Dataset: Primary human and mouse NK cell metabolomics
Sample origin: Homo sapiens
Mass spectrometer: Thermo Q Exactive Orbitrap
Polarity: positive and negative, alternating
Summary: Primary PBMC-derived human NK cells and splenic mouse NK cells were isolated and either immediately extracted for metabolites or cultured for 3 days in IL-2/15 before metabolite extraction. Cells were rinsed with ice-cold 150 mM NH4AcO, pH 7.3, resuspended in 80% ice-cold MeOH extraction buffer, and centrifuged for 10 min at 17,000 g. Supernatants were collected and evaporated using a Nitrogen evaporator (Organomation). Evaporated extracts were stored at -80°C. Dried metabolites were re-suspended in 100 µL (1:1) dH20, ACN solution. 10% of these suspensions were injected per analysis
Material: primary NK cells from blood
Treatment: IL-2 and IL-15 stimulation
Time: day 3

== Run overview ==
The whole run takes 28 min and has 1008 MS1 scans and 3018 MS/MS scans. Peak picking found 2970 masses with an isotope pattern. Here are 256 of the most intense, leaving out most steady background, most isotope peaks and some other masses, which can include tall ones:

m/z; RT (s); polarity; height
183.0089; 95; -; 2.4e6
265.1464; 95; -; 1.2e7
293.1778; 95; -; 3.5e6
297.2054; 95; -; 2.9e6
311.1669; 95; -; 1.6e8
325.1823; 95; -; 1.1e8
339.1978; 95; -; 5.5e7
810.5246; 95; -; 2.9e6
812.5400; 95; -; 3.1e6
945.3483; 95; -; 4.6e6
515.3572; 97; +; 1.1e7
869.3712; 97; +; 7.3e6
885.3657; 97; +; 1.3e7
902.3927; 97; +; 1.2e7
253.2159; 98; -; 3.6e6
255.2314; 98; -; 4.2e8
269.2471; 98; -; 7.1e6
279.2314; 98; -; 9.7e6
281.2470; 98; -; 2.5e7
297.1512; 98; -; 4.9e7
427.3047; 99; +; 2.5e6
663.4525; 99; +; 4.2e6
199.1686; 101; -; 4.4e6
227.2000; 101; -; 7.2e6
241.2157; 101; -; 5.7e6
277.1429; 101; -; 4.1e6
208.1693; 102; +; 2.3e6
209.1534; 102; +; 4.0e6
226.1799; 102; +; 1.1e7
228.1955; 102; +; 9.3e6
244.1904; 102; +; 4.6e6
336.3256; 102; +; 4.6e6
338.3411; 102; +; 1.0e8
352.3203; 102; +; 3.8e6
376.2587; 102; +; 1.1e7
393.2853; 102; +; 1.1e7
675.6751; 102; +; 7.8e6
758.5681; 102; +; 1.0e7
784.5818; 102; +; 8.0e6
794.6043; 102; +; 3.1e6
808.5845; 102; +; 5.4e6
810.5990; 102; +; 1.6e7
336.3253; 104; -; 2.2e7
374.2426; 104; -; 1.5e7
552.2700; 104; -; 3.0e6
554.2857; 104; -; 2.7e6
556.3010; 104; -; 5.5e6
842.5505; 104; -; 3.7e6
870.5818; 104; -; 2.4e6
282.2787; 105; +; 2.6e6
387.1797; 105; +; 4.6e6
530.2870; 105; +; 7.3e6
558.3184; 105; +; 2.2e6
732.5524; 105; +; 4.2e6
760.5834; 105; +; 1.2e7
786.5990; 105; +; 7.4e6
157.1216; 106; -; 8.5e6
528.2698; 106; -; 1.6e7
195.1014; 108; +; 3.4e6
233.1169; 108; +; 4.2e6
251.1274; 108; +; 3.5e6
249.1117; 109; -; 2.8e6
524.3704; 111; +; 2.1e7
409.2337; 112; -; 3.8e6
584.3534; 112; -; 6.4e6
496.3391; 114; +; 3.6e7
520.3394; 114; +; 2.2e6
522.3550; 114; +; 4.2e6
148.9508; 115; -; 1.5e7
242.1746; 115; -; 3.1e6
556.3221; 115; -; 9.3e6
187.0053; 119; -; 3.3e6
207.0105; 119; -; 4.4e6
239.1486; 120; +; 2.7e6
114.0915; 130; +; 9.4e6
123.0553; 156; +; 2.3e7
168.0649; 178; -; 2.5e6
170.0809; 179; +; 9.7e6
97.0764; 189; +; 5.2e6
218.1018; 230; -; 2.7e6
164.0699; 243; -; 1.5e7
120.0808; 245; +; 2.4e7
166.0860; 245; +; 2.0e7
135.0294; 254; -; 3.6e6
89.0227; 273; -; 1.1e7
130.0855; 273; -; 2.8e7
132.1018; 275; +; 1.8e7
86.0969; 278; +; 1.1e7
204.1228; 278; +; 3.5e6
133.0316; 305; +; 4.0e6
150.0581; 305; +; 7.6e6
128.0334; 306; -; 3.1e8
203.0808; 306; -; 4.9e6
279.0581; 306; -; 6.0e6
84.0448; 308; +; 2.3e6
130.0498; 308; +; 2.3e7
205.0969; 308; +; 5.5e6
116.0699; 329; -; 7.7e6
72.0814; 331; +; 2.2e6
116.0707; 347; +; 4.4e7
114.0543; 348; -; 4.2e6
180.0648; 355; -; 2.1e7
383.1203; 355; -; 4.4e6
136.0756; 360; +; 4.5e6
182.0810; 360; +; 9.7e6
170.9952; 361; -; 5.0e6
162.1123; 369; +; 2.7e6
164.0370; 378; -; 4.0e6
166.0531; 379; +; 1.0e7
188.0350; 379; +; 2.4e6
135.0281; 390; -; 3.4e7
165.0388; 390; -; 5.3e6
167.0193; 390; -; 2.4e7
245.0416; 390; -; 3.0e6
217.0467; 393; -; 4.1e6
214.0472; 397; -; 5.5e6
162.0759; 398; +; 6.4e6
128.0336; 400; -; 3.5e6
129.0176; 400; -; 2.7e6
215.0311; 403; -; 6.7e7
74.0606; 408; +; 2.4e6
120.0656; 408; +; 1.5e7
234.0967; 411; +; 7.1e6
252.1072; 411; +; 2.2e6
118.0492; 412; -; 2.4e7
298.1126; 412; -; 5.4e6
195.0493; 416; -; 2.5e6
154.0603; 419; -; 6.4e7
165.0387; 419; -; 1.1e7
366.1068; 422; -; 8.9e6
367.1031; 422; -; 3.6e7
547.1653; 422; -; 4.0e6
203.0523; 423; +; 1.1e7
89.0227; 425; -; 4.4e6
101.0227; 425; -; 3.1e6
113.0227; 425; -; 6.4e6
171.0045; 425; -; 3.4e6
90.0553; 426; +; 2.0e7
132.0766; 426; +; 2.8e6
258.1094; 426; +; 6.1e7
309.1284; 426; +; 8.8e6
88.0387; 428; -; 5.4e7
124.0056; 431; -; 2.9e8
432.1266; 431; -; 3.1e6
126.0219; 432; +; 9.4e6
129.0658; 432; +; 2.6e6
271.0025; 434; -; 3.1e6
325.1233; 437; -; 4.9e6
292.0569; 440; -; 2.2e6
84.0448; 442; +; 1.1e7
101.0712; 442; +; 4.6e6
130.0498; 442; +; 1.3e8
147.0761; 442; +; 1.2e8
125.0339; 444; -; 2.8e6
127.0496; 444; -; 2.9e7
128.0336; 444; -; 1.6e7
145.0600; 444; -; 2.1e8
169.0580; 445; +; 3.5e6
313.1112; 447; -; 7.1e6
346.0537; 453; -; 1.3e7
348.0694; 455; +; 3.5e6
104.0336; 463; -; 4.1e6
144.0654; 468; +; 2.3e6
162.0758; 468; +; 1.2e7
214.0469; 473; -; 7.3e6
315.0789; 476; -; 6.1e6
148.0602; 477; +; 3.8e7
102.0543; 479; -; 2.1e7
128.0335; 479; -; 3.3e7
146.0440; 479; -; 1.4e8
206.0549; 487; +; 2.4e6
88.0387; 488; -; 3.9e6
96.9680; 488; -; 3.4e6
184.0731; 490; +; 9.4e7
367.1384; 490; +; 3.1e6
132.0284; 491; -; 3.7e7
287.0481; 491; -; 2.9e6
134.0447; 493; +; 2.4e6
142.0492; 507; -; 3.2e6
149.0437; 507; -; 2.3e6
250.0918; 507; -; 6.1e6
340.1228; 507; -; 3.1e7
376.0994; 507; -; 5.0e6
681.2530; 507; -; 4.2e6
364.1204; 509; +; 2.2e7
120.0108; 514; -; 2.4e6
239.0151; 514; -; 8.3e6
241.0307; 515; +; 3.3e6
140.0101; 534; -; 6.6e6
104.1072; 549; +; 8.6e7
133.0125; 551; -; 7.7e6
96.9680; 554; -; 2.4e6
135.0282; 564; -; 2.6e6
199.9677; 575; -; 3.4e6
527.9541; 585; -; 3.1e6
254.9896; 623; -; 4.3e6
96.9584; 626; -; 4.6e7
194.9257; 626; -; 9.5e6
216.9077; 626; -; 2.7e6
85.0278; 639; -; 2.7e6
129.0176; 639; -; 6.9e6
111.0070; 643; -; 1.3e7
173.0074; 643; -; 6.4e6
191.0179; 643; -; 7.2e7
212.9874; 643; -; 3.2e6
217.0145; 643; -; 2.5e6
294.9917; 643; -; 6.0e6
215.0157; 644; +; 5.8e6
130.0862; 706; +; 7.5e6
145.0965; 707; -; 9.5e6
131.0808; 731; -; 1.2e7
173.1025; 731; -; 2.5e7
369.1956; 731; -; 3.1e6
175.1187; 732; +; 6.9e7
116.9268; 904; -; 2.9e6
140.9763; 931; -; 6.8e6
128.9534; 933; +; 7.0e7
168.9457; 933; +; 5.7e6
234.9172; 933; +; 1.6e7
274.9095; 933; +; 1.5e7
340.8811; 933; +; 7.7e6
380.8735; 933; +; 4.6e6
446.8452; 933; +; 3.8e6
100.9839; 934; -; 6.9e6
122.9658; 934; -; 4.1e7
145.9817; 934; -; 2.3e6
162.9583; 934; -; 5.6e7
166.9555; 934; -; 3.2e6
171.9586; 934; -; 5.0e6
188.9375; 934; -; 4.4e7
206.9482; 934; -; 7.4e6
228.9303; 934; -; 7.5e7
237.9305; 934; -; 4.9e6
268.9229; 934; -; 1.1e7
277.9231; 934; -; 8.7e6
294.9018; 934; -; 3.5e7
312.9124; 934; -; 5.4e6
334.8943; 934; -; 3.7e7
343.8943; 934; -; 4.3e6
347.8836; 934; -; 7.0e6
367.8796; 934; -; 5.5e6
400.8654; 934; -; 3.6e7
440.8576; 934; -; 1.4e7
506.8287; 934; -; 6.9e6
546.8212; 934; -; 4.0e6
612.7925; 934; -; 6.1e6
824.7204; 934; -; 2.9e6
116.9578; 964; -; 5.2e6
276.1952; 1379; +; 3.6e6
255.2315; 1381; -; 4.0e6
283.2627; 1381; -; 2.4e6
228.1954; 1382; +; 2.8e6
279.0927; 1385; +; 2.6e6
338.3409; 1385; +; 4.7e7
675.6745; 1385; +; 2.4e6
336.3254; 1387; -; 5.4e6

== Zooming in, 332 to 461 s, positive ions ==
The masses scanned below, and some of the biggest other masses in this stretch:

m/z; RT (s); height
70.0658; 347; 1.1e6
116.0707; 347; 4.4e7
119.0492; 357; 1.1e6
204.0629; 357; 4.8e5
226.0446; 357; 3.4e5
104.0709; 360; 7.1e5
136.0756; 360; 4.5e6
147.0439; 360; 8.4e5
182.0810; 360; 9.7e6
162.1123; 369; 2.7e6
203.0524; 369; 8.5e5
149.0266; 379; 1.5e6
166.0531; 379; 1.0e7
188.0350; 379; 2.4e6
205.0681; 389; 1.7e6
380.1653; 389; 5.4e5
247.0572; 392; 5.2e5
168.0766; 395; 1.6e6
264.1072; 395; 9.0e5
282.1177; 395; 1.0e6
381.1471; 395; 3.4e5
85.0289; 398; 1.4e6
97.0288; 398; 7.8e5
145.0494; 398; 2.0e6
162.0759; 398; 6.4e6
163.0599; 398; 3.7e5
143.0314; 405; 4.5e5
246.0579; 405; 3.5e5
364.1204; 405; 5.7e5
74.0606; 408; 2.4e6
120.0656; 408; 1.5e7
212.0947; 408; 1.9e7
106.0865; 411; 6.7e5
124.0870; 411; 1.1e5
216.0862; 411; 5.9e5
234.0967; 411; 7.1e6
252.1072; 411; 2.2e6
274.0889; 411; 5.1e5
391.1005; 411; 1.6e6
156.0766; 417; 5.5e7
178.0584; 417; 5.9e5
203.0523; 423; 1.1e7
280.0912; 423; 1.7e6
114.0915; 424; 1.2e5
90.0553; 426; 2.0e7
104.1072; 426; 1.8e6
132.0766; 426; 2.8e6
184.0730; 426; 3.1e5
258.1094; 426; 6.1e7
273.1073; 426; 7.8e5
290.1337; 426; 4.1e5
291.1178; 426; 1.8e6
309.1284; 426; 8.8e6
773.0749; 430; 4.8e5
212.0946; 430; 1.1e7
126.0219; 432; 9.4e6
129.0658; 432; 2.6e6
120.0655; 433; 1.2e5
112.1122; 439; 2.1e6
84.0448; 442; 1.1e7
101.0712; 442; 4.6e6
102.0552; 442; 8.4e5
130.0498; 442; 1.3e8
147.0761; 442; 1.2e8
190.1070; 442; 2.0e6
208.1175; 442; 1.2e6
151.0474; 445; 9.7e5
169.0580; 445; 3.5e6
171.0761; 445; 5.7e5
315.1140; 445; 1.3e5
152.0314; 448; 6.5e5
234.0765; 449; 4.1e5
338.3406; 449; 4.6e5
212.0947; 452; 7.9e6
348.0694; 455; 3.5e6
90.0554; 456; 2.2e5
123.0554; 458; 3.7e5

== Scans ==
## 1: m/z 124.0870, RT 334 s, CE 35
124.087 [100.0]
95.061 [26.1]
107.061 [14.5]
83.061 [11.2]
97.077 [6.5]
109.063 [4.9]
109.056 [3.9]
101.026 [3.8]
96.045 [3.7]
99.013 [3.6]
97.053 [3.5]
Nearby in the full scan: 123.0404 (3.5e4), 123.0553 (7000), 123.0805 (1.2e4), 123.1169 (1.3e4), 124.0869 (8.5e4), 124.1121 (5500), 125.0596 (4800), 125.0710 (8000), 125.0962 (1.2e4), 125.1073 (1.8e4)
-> The ion is C6H10N3+. Confidence 0.99.
Peaks:
- m/z 83.061 C4H7N2+ loss of C2H3N
- m/z 95.061 C5H7N2+ loss of CH3N
- m/z 97.077 C5H9N2+ loss of HCN
- m/z 107.061 C6H7N2+ loss of NH3
- m/z 124.087 C6H10N3+ (precursor)

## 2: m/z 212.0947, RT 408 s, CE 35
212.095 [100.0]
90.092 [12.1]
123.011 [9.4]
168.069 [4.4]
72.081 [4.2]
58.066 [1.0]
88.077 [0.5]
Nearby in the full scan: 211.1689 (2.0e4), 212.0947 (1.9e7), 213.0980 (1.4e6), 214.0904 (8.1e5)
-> The ion is C7H18NO4S+. Confidence 1.00. Class: Organic sulfonic acids and derivatives.
Peaks:
- m/z 58.066 C3H8N+
- m/z 72.081 C4H10N+
- m/z 88.077 C4H10NO+
- m/z 90.092 C4H12NO+
- m/z 123.011 C3H7O3S+ loss of C4H11NO
- m/z 168.069 C5H14NO3S+ loss of C2H4O
- m/z 212.095 C7H18NO4S+ (precursor)

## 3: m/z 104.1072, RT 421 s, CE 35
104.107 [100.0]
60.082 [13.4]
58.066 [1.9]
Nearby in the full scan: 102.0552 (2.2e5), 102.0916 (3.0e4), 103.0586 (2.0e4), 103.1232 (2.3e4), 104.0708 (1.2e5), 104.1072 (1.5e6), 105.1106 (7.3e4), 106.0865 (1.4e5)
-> Tentative composition C5H14NO+. Possibly formed in the source. Confidence 0.70.
Peaks:
- m/z 58.066 C3H8N+ loss of C2H6O
- m/z 60.082 C3H10N+ loss of C2H4O
- m/z 104.107 C5H14NO+ (precursor)

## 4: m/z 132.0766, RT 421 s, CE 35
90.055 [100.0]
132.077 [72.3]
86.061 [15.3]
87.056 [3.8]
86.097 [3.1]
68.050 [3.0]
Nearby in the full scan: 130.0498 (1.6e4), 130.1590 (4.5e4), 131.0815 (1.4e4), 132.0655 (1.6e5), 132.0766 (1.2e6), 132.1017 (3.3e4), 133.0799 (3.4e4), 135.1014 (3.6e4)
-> Likely Creatine, CN(CC(=O)O)C(=N)N (C4H9N3O2, [M+H]+). Confidence 0.88. Class: Carboxylic acids and derivatives.
Possible structures for C4H9N3O2 [M+H]+ (probability):
- Creatine, CN(CC(=O)O)C(=N)N (0.88)
- none of these (0.12)
Peaks:
- m/z 90.055 C3H8NO2+ loss of CH2N2
- m/z 132.077 C4H10N3O2+ (precursor)

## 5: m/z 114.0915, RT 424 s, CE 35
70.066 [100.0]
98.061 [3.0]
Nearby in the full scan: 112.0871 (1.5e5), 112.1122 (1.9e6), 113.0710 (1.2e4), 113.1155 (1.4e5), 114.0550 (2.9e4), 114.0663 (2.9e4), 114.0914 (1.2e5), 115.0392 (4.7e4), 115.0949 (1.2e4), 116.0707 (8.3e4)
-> Ion C6H12NO+, likely [M+H]+ of C6H11NO; structure open. Confidence 0.72.
Possible structures for C6H11NO [M+H]+ (probability):
- 2,4,5-trimethyl-2,5-dihydro-1,3-oxazole, CC1=NC(C)OC1C (0.26)
- none of these (0.74)
Peaks:
- m/z 70.066 C4H8N+ loss of C2H4O

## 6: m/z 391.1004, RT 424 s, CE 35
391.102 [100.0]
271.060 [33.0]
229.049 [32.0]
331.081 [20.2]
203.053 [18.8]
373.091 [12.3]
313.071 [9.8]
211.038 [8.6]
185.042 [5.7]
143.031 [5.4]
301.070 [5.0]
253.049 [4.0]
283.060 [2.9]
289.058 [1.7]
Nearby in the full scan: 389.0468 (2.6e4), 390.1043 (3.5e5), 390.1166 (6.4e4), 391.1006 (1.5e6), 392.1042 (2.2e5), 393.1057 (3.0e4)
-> Mass differences fit H2O to 373.091, C2H4O2 to 331.081, C6H10O5 to 229.049, C6H12O6 to 211.038. Formula candidates: C17H20NaO9+, score 0.54; C13H20N4O8P+, score 0.24; C11H23N2O11S+, score 0.16. The first would be C17H20O9 as [M+Na]+. Under C17H20NaO9+: assigned ions: 373.091 C17H18NaO8+, 289.058 C11H13O9+, 203.053 C6H12NaO6+, 185.042 C6H10NaO5+, 143.031 C4H8NaO4+.

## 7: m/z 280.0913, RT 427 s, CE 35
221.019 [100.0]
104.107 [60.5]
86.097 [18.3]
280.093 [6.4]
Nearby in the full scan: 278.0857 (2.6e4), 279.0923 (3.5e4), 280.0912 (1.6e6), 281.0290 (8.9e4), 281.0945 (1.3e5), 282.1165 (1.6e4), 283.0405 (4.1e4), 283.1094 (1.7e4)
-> [M+Na]+ of C8H20NO6P; best candidate, uncertain: Glycero-3-phosphocholine, C[N+](C)(C)CCOP(=O)([O-])OCC(O)CO. Confidence 0.65. Class: Glycerophospholipids.
Possible structures for C8H20NO6P [M+Na]+ (probability):
- Glycero-3-phosphocholine, C[N+](C)(C)CCOP(=O)([O-])OCC(O)CO (0.65)
- none of these (0.35)
Peaks:
- m/z 86.097 C5H12N+
- m/z 104.107 C5H14NO+
- m/z 221.019 C5H11NaO6P+ loss of C3H9N
- m/z 280.093 C8H20NNaO6P+ (precursor)

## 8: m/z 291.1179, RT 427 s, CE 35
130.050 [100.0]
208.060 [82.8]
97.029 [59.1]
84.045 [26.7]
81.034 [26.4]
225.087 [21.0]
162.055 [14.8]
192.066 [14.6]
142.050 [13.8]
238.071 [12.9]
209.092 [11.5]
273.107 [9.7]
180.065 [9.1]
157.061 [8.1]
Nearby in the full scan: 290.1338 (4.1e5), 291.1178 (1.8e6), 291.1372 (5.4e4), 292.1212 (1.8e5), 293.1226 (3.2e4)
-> Ion C11H19N2O7+, likely [M+H]+ of C11H18N2O7; structure open. Confidence 0.75. Class: Carboxylic acids and derivatives.
Possible structures (probability):
- Chrysopine, NC(=O)CCC1NCC2(OCC(O)C(O)C2O)OC1=O as [M+H]+ (0.25)
- NC(=O)CCC(NCC(=O)C(O)C(O)C(O)CO)C(=O)O as [M+H-H2O]+ (0.21)
- none of these (0.54)
Peaks:
- m/z 81.034 C5H5O+
- m/z 84.045 C4H6NO+
- m/z 97.029 C5H5O2+
- m/z 130.050 C5H8NO3+
- m/z 142.050 C6H8NO3+
- m/z 157.061 C6H9N2O3+
- m/z 162.055 C9H8NO2+
- m/z 180.065 C9H10NO3+
- m/z 192.066 C10H10NO3+
- m/z 208.060 C10H10NO4+
- m/z 209.092 C10H13N2O3+
- m/z 225.087 C10H13N2O4+
- m/z 238.071 C11H12NO5+ loss of 2 H2O + NH3
- m/z 273.107 C11H17N2O6+ loss of H2O

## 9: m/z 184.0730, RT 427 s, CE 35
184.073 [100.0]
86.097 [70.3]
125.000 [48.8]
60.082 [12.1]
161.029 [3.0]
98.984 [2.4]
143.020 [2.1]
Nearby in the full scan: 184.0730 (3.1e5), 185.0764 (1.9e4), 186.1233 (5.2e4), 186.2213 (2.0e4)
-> The ion is C5H15NO4P+. Confidence 1.00.
Peaks:
- m/z 60.082 C3H10N+
- m/z 86.097 C5H12N+ loss of H3PO4
- m/z 125.000 C2H6O4P+ loss of C3H9N
- m/z 184.073 C5H15NO4P+ (precursor)

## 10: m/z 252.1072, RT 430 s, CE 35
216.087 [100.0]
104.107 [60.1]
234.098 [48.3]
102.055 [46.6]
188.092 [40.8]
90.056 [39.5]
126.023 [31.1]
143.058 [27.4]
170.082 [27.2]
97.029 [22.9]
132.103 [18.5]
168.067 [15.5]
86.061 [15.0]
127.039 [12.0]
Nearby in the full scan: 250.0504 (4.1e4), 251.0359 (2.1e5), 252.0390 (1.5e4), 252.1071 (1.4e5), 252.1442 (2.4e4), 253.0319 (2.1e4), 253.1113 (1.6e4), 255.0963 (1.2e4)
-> Ion C9H18NO7+, likely [M+H]+ of C9H17NO7; structure open. Confidence 0.98. Class: Carboxylic acids and derivatives.
Possible structures for C9H17NO7 [M+H]+ (probability):
- N-(1-deoxy-fructopyranos-1-yl)-alanine betaine, CC(NCC1(O)OCC(O)C(O)C1O)C(=O)O (0.06)
- CC(NC(C=O)C(O)C(O)C(O)CO)C(=O)O (0.05)
- N-(1-Deoxy-1-fructosyl)alanine, CC(NCC1(O)OC(CO)C(O)C1O)C(=O)O (0.03)
- none of these (0.86)
Peaks:
- m/z 86.061 C4H8NO+
- m/z 90.056 C3H8NO2+
- m/z 97.029 C5H5O2+
- m/z 102.055 C4H8NO2+
- m/z 104.107 C5H14NO+
- m/z 127.039 C6H7O3+
- m/z 132.103 C6H14NO2+
- m/z 168.067 C8H10NO3+
- m/z 170.082 C8H12NO3+
- m/z 188.092 C8H14NO4+ loss of CH2O2 + H2O
- m/z 216.087 C9H14NO5+ loss of 2 H2O
- m/z 234.098 C9H16NO6+ loss of H2O

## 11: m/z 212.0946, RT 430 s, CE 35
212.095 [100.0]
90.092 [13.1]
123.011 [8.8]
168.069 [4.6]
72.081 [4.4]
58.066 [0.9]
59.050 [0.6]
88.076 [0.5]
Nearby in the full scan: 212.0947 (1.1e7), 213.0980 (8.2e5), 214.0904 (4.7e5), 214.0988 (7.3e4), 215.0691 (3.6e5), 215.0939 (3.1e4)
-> The ion is C7H18NO4S+. Confidence 1.00. Class: Organic sulfonic acids and derivatives.
Peaks:
- m/z 58.066 C3H8N+
- m/z 59.050 C3H7O+
- m/z 72.081 C4H10N+
- m/z 88.076 C4H10NO+
- m/z 90.092 C4H12NO+
- m/z 123.011 C3H7O3S+ loss of C4H11NO
- m/z 168.069 C5H14NO3S+ loss of C2H4O
- m/z 212.095 C7H18NO4S+ (precursor)

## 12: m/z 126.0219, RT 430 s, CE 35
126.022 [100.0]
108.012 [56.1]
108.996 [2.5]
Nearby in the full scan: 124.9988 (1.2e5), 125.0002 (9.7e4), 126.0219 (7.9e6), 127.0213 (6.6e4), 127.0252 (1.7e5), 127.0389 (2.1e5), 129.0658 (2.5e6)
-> Taurine, NCCS(=O)(=O)O; C2H7NO3S, [M+H]+. No standard was run. Confidence 0.93. Class: Organic sulfonic acids and derivatives.
Possible structures for C2H7NO3S [M+H]+ (probability):
- Taurine, NCCS(=O)(=O)O (0.93)
- none of these (0.07)
Peaks:
- m/z 108.012 C2H6NO2S+ loss of H2O
- m/z 108.996 C2H5O3S+ loss of NH3
- m/z 126.022 C2H8NO3S+ (precursor)

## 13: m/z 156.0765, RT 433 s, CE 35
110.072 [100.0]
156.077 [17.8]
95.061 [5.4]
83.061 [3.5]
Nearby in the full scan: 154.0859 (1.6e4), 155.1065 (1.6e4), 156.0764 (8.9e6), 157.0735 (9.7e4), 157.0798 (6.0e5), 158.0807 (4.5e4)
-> [M+H]+ of C6H9N3O2; probably histidine, NC(Cc1c[nH]cn1)C(=O)O or a near isomer. Confidence 0.78. Class: Carboxylic acids and derivatives.
Possible structures for C6H9N3O2 [M+H]+ (probability):
- histidine, NC(Cc1c[nH]cn1)C(=O)O (0.45)
- none of these (0.55)
Peaks:
- m/z 95.061 C5H7N2+ loss of CH3NO2
- m/z 110.072 C5H8N3+ loss of CH2O2
- m/z 156.077 C6H10N3O2+ (precursor)

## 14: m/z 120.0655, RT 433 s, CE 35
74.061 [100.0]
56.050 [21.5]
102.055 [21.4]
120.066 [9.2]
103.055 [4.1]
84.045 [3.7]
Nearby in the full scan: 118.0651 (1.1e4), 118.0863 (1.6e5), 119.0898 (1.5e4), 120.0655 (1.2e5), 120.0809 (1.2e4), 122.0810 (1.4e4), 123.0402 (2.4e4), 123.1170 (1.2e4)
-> Ion C4H10NO3+, likely [M+H]+ of C4H9NO3; structure open. Confidence 1.00. Class: Carboxylic acids and derivatives.
Possible structures for C4H9NO3 [M+H]+ (probability):
- threonine, CC(O)C(N)C(=O)O (0.16)
- none of these (0.84)
Peaks:
- m/z 56.050 C3H6N+ loss of CH2O2 + H2O
- m/z 74.061 C3H8NO+ loss of CH2O2
- m/z 102.055 C4H8NO2+ loss of H2O
- m/z 120.066 C4H10NO3+ (precursor)

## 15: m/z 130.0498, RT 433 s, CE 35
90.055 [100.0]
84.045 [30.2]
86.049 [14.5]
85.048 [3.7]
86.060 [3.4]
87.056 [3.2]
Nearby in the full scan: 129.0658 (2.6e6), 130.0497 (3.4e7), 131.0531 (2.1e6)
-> The ion is C5H8NO3+. This ion alone may not settle the call. Confidence 0.95.
Peaks:
- m/z 84.045 C4H6NO+ loss of CH2O2

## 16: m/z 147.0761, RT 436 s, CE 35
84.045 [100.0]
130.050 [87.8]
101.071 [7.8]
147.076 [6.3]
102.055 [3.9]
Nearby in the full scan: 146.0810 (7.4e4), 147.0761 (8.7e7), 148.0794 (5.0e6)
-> Tentatively Glutamine, NC(=O)CCC(N)C(=O)O or a related isomer (C5H10N2O3, [M+H]+). Confidence 0.56. Class: Carboxylic acids and derivatives.
Possible structures for C5H10N2O3 [M+H]+ (probability):
- Glutamine, NC(=O)CCC(N)C(=O)O (0.46)
- none of these (0.54)
Peaks:
- m/z 84.045 C4H6NO+ loss of CH5NO2
- m/z 101.071 C4H9N2O+ loss of CH2O2
- m/z 130.050 C5H8NO3+ loss of NH3
- m/z 147.076 C5H11N2O3+ (precursor)

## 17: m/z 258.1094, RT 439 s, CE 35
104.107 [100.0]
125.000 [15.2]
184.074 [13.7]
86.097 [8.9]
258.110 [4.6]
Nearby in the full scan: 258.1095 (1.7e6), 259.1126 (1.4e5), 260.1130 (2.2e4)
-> This mass peaks at the same time as that of scan 7, and together they fit one molecule, C8H20NO6P, as [M+Na]+ there and [M+H]+ here. Neutral formula C8H20NO6P ([M+H]+); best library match Glycero-3-phosphocholine, SMILES C[N+](C)(C)CCOP(=O)([O-])OCC(O)CO. Belongs to Lipids and lipid-like molecules > Glycerophospholipids.
Peaks:
- m/z 86.097 C5H12N+
- m/z 104.107 C5H14NO+
- m/z 125.000 C2H6O4P+
- m/z 184.074 C5H15NO4P+ loss of C3H6O2
- m/z 258.110 C8H21NO6P+ (precursor)

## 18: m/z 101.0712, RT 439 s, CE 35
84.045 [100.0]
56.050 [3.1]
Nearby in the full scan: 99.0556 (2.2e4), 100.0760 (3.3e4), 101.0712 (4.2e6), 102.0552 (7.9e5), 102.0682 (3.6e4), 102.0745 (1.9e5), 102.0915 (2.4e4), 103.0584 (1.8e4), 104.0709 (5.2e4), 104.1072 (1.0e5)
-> The ion is C4H9N2O+. Confidence 1.00.
Peaks:
- m/z 84.045 C4H6NO+ loss of NH3

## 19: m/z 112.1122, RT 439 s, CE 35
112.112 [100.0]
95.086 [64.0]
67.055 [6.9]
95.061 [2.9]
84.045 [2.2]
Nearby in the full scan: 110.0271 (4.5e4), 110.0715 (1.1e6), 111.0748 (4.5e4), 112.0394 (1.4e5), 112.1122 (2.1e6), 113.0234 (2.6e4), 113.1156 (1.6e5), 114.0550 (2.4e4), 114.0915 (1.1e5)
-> The ion is C7H14N+. Confidence 1.00.
Peaks:
- m/z 67.055 C5H7+ loss of C2H7N
- m/z 95.086 C7H11+ loss of NH3
- m/z 112.112 C7H14N+ (precursor)

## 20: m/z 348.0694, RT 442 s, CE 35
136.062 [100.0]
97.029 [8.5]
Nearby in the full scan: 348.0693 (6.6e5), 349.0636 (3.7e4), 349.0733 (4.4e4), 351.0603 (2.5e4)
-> [M+H]+ of C10H14N5O7P; probably adenosine 5'-monophosphate, Nc1ncnc2c1ncn2C1OC(COP(=O)(O)O)C(O)C1O or a near isomer. Confidence 0.72.
Possible structures for C10H14N5O7P [M+H]+ (probability):
- adenosine 5'-monophosphate, Nc1ncnc2c1ncn2C1OC(COP(=O)(O)O)C(O)C1O (0.44)
- 2'-Adenylic acid, Nc1ncnc2c1ncn2C1OC(CO)C(O)C1OP(=O)(O)O (0.11)
- 7-(5-O-phosphono-ribofuranosyl)-7H-purin-2-amine, N=c1nc2ncn(C3OC(COP(=O)(O)O)C(O)C3O)c2c[nH]1 (0.05)
- 3'-AMP, Nc1ncnc2c1ncn2C1OC(CO)C(OP(=O)(O)O)C1O (0.05)
- Alpha-adenosine monophosphate, Nc1ncnc2ncn(C3OC(COP(=O)(O)O)C(O)C3O)c12 (0.03)
- none of these (0.32)
Peaks:
- m/z 97.029 C5H5O2+

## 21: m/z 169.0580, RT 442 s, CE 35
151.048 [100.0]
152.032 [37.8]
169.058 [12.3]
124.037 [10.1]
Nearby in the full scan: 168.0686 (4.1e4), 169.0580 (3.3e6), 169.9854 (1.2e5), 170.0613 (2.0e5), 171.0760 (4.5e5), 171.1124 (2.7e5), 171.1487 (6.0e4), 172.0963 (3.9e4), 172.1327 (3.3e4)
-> Elutes with scan 16, and together they fit one molecule, C5H10N2O3, as [M+H]+ there and [M+Na]+ here. Glutamine, NC(=O)CCC(N)C(=O)O; C5H10N2O3, [M+Na]+. No standard was run. Confidence 0.94. Class: Carboxylic acids and derivatives.
Possible structures for C5H10N2O3 [M+Na]+ (probability):
- Glutamine, NC(=O)CCC(N)C(=O)O (0.94)
- none of these (0.06)
Peaks:
- m/z 124.037 C4H7NNaO2+ loss of CH3NO
- m/z 151.048 C5H8N2NaO2+ loss of H2O
- m/z 152.032 C5H7NNaO3+ loss of NH3
- m/z 169.058 C5H10N2NaO3+ (precursor)

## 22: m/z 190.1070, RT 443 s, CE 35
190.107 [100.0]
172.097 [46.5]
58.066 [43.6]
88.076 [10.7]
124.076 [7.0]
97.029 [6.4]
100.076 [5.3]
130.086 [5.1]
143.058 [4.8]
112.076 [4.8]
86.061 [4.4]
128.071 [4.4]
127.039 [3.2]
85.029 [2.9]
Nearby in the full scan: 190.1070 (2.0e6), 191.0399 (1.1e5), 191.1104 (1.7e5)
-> The ion is C8H16NO4+. Confidence 1.00.
Peaks:
- m/z 58.066 C3H8N+
- m/z 85.029 C4H5O2+
- m/z 86.061 C4H8NO+
- m/z 88.076 C4H10NO+
- m/z 97.029 C5H5O2+
- m/z 100.076 C5H10NO+ loss of C3H6O3
- m/z 112.076 C6H10NO+ loss of C2H6O3
- m/z 124.076 C7H10NO+
- m/z 127.039 C6H7O3+
- m/z 128.071 C6H10NO2+ loss of C2H6O2
- m/z 130.086 C6H12NO2+ loss of C2H4O2
- m/z 172.097 C8H14NO3+ loss of H2O
- m/z 190.107 C8H16NO4+ (precursor)

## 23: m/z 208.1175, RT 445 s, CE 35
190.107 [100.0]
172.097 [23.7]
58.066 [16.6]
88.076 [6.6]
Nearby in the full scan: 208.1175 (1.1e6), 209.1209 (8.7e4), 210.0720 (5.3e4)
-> Ion C8H18NO5+, likely [M+H]+ of C8H17NO5; structure open. Confidence 0.99. Class: Organooxygen compounds.
Peaks:
- m/z 58.066 C3H8N+
- m/z 88.076 C4H10NO+
- m/z 172.097 C8H14NO3+ loss of 2 H2O
- m/z 190.107 C8H16NO4+ loss of H2O

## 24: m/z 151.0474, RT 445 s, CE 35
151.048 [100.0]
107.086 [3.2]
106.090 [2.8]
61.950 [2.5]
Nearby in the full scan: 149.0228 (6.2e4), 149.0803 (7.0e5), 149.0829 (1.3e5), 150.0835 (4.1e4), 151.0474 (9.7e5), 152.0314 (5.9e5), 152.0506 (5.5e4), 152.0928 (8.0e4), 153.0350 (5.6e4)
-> Elutes with scan 21, which has this ion among its fragments, so it may be a piece formed before the scan. From this scan alone: The ion is C5H8N2NaO2+. This ion alone may not settle the call.

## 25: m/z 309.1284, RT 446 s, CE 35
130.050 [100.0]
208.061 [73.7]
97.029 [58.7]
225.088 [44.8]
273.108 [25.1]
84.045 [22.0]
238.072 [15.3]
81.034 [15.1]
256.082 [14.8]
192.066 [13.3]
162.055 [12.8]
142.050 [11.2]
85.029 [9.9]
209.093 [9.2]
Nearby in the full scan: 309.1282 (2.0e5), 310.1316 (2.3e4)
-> Ion C11H21N2O8+, likely [M+H]+ of C11H20N2O8; structure open. Confidence 0.97. Class: Carboxylic acids and derivatives.
Possible structures for C11H20N2O8 [M+H]+ (probability):
- NC(=O)CCC(NCC(=O)C(O)C(O)C(O)CO)C(=O)O (0.45)
- NC(=O)CCC(NC(C=O)C(O)C(O)C(O)CO)C(=O)O (in silico) (0.03)
- none of these (0.52)
Peaks:
- m/z 81.034 C5H5O+
- m/z 84.045 C4H6NO+
- m/z 85.029 C4H5O2+
- m/z 97.029 C5H5O2+
- m/z 130.050 C5H8NO3+
- m/z 142.050 C6H8NO3+
- m/z 162.055 C9H8NO2+
- m/z 192.066 C10H10NO3+
- m/z 208.061 C10H10NO4+
- m/z 209.093 C10H13N2O3+
- m/z 225.088 C10H13N2O4+
- m/z 238.072 C11H12NO5+
- m/z 256.082 C11H14NO6+ loss of 2 H2O + NH3
- m/z 273.108 C11H17N2O6+ loss of 2 H2O

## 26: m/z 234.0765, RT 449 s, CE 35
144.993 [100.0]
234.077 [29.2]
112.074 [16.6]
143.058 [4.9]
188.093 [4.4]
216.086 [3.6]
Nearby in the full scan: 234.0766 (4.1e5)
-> Ion C7H17NNaO4S+, likely [M+Na]+ of C7H17NO4S; structure open. Confidence 0.86. Class: Organic sulfonic acids and derivatives.
Possible structures for C7H17NO4S [M+Na]+ (probability):
- C[N+](C)(CCO)CCCS(=O)(=O)[O-] (0.32)
- none of these (0.68)
Peaks:
- m/z 112.074 C4H11NNaO+
- m/z 144.993 C3H6NaO3S+ loss of C4H11NO
- m/z 234.077 C7H17NNaO4S+ (precursor)

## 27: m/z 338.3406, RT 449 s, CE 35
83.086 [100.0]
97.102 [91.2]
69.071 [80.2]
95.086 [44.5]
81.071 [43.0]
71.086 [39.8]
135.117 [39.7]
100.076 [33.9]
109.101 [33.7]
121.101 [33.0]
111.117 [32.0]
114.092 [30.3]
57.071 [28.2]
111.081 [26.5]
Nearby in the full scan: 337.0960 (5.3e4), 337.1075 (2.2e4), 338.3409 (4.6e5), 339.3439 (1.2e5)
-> Ion C22H44NO+, likely [M+H]+ of C22H43NO; structure open. Confidence 0.94. Class: Fatty Acyls.
Peaks:
- m/z 57.071 C4H9+
- m/z 69.071 C5H9+
- m/z 71.086 C5H11+
- m/z 81.071 C6H9+
- m/z 83.086 C6H11+
- m/z 95.086 C7H11+
- m/z 97.102 C7H13+
- m/z 100.076 C5H10NO+
- m/z 109.101 C8H13+
- m/z 111.081 C7H11O+
- m/z 111.117 C8H15+
- m/z 114.092 C6H12NO+
- m/z 121.101 C9H13+
- m/z 135.117 C10H15+

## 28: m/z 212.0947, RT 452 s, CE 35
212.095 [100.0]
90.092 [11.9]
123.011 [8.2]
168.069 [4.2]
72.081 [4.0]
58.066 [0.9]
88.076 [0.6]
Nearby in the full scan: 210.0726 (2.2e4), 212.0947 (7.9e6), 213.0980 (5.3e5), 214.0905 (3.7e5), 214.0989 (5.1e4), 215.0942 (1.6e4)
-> The ion is C7H18NO4S+. Confidence 1.00. Class: Organic sulfonic acids and derivatives.
Peaks:
- m/z 58.066 C3H8N+
- m/z 72.081 C4H10N+
- m/z 88.076 C4H10NO+
- m/z 90.092 C4H12NO+
- m/z 123.011 C3H7O3S+ loss of C4H11NO
- m/z 168.069 C5H14NO3S+ loss of C2H4O
- m/z 212.095 C7H18NO4S+ (precursor)

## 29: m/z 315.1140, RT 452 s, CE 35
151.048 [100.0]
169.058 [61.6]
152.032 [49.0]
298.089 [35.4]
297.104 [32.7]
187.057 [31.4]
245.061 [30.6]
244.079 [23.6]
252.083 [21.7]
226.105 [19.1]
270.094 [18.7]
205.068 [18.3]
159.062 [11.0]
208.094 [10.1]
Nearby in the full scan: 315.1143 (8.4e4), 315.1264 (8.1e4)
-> Mass differences fit NH3 to 298.089, H2O to 297.104, CH3NO to 270.094, C6H10O4 to 169.058.

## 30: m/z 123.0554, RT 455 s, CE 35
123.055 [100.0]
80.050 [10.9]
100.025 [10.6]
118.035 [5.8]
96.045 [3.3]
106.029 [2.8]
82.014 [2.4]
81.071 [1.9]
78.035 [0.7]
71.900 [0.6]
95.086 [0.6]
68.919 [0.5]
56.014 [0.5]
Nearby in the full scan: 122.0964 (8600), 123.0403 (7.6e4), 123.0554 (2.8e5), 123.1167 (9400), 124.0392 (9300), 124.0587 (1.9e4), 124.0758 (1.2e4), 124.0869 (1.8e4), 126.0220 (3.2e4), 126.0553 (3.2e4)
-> Likely Nicotinamide, NC(=O)c1cccnc1 (C6H6N2O, [M+H]+).

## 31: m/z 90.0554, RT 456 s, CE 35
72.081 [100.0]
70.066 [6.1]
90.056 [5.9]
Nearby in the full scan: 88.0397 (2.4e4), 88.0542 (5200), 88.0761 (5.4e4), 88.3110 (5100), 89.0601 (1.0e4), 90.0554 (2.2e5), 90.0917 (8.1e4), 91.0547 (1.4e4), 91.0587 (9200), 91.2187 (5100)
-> The ion is C3H8NO2+. Much of the strong signal is not assigned to this ion.

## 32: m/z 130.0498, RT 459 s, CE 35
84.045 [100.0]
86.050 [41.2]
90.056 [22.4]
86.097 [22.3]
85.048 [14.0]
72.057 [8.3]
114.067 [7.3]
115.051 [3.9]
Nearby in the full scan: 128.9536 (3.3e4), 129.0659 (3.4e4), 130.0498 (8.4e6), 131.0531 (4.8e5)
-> This mass peaks at the same time as that of scan 16, and the two masses fit one molecule, C5H10N2O3, as [M+H]+ there and [M+H-NH3]+ here. That would make the ion C5H8NO3+.
Possible structures for C5H7NO3 [M+H]+ (probability):
- Pyroglutamic acid, O=C1CCC(C(=O)O)N1 (0.21)
- CC(NC=C=O)C(=O)O (in silico) (0.13)
- 4-hydroxy-2,3-dihydro-1H-pyrrole-2-carboxylic acid, O=C(O)C1CC(O)=CN1 (0.06)
- none of these (0.60)
Peaks:
- m/z 84.045 C4H6NO+ loss of CH2O2

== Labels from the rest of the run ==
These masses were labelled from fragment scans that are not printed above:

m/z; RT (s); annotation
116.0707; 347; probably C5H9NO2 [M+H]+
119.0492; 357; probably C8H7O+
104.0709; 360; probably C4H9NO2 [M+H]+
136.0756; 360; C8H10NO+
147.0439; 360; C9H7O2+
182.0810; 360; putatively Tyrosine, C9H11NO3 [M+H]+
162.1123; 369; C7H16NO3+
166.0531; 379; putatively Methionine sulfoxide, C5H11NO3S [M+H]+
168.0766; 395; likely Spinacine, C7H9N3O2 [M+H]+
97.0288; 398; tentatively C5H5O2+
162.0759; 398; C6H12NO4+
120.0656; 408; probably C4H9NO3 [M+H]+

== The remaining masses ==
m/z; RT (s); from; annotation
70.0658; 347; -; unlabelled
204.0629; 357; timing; probably [M+Na]+ of the molecule that gives 182.0810 (putatively Tyrosine)
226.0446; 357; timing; probably [M+2Na-H]+ of the molecule that gives 182.0810 (putatively Tyrosine)
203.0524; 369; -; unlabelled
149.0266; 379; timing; probably [M+H-NH3]+ of the molecule that gives 166.0531 (putatively Methionine sulfoxide)
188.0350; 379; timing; probably [M+Na]+ of the molecule that gives 166.0531 (putatively Methionine sulfoxide)
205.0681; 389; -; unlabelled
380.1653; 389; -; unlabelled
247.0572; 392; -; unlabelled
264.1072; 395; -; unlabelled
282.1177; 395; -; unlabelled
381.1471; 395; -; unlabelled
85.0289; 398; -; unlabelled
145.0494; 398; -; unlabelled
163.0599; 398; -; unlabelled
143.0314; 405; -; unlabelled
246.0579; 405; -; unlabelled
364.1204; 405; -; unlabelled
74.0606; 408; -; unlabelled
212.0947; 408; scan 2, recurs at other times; C7H18NO4S+ (perhaps background, or a peak's tail)
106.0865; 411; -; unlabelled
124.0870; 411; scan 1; C6H10N3+
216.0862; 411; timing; probably [M+H-2H2O]+ of the molecule that gives 252.1072 (C9H17NO7)
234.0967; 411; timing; probably [M+H-H2O]+ of the molecule that gives 252.1072 (C9H17NO7)
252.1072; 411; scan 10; probably C9H17NO7 [M+H]+
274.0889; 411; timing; probably [M+Na]+ of the molecule that gives 252.1072 (C9H17NO7)
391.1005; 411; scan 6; unlabelled
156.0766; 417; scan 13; likely histidine or an isomer, C6H9N3O2 [M+H]+
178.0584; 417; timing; probably [M+Na]+ of the molecule that gives 156.0766 (likely histidine or an isomer)
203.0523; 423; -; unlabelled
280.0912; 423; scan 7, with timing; probably [M+Na]+ of the molecule that gives 258.1094 (putatively Glycero-3-phosphocholine)
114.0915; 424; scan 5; probably C6H11NO [M+H]+
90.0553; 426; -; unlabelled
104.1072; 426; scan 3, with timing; C5H14NO+, probably an in-source fragment of the molecule that gives 258.1094 (putatively Glycero-3-phosphocholine)
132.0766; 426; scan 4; likely Creatine, C4H9N3O2 [M+H]+
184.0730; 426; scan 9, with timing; C5H15NO4P+, probably an in-source fragment of the molecule that gives 258.1094 (putatively Glycero-3-phosphocholine)
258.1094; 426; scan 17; putatively Glycero-3-phosphocholine, C8H20NO6P [M+H]+
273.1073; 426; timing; probably [M+H-2H2O]+ of the molecule that gives 309.1284 (C11H20N2O8)
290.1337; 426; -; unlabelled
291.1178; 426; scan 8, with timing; probably [M+H-H2O]+ of the molecule that gives 309.1284 (C11H20N2O8)
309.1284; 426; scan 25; probably C11H20N2O8 [M+H]+
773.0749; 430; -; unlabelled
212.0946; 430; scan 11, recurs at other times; C7H18NO4S+ (perhaps background, or a peak's tail)
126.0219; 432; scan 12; Taurine, C2H7NO3S [M+H]+
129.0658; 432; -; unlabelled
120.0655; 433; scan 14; probably C4H9NO3 [M+H]+
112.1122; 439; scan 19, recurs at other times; C7H14N+ (perhaps background, or a peak's tail)
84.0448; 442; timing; probably an in-source fragment of the molecule that gives 130.0498 (C5H8NO3+)
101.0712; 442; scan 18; C4H9N2O+
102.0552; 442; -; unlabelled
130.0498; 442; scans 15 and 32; probably C5H8NO3+
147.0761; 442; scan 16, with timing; probably [M+H]+ of the molecule that gives 169.0580 (Glutamine)
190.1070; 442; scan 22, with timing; probably [M+H-H2O]+ of the molecule that gives 208.1175 (C8H17NO5)
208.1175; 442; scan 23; probably C8H17NO5 [M+H]+
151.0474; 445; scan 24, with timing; C5H8N2NaO2+, probably an in-source fragment of the molecule that gives 169.0580 (Glutamine)
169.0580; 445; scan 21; Glutamine, C5H10N2O3 [M+Na]+
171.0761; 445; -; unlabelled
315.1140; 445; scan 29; unlabelled
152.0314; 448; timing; probably an in-source fragment of the molecule that gives 169.0580 (Glutamine)
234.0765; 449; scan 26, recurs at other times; probably C7H17NO4S [M+Na]+ (perhaps background, or a peak's tail)
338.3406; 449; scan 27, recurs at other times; probably C22H43NO [M+H]+ (perhaps background, or a peak's tail)
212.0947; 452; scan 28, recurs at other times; C7H18NO4S+ (perhaps background, or a peak's tail)
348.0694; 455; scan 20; likely adenosine 5'-monophosphate or an isomer, C10H14N5O7P [M+H]+
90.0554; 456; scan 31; probably C3H8NO2+ (the spectrum may be mixed)
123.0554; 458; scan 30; likely Nicotinamide, C6H6N2O [M+H]+

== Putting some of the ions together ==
- At 360 s, 3 masses probably come from one molecule, putatively Tyrosine (C9H11NO3): 182.0810 [M+H]+, 204.0629 [M+Na]+ and 226.0446 [M+2Na-H]+.
- At 379 s, 3 masses probably come from one molecule, putatively Methionine sulfoxide (C5H11NO3S): 166.0531 [M+H]+, 188.0350 [M+Na]+ and 149.0266 [M+H-NH3]+.
- At 411 s, 4 masses probably come from one molecule, C9H17NO7: 252.1072 [M+H]+, 274.0889 [M+Na]+, 234.0967 [M+H-H2O]+ and 216.0862 [M+H-2H2O]+.
- At 417 s, 2 masses probably come from one molecule, likely histidine or an isomer (C6H9N3O2): 156.0766 [M+H]+ and 178.0584 [M+Na]+.
- At 426 s, 4 masses probably come from one molecule, putatively Glycero-3-phosphocholine (C8H20NO6P): 258.1094 [M+H]+, 280.0912 [M+Na]+, 104.1072 fragment and 184.0730 fragment.
- At 426 s, 3 masses probably come from one molecule, C11H20N2O8: 309.1284 [M+H]+, 291.1178 [M+H-H2O]+ and 273.1073 [M+H-2H2O]+.
- At 442 s, 2 masses probably come from one molecule, C8H17NO5: 208.1175 [M+H]+ and 190.1070 [M+H-H2O]+.
- At 445 s, 4 masses probably come from one molecule, Glutamine (C5H10N2O3): 169.0580 [M+Na]+, 147.0761 [M+H]+, 151.0474 fragment and 152.0314 fragment.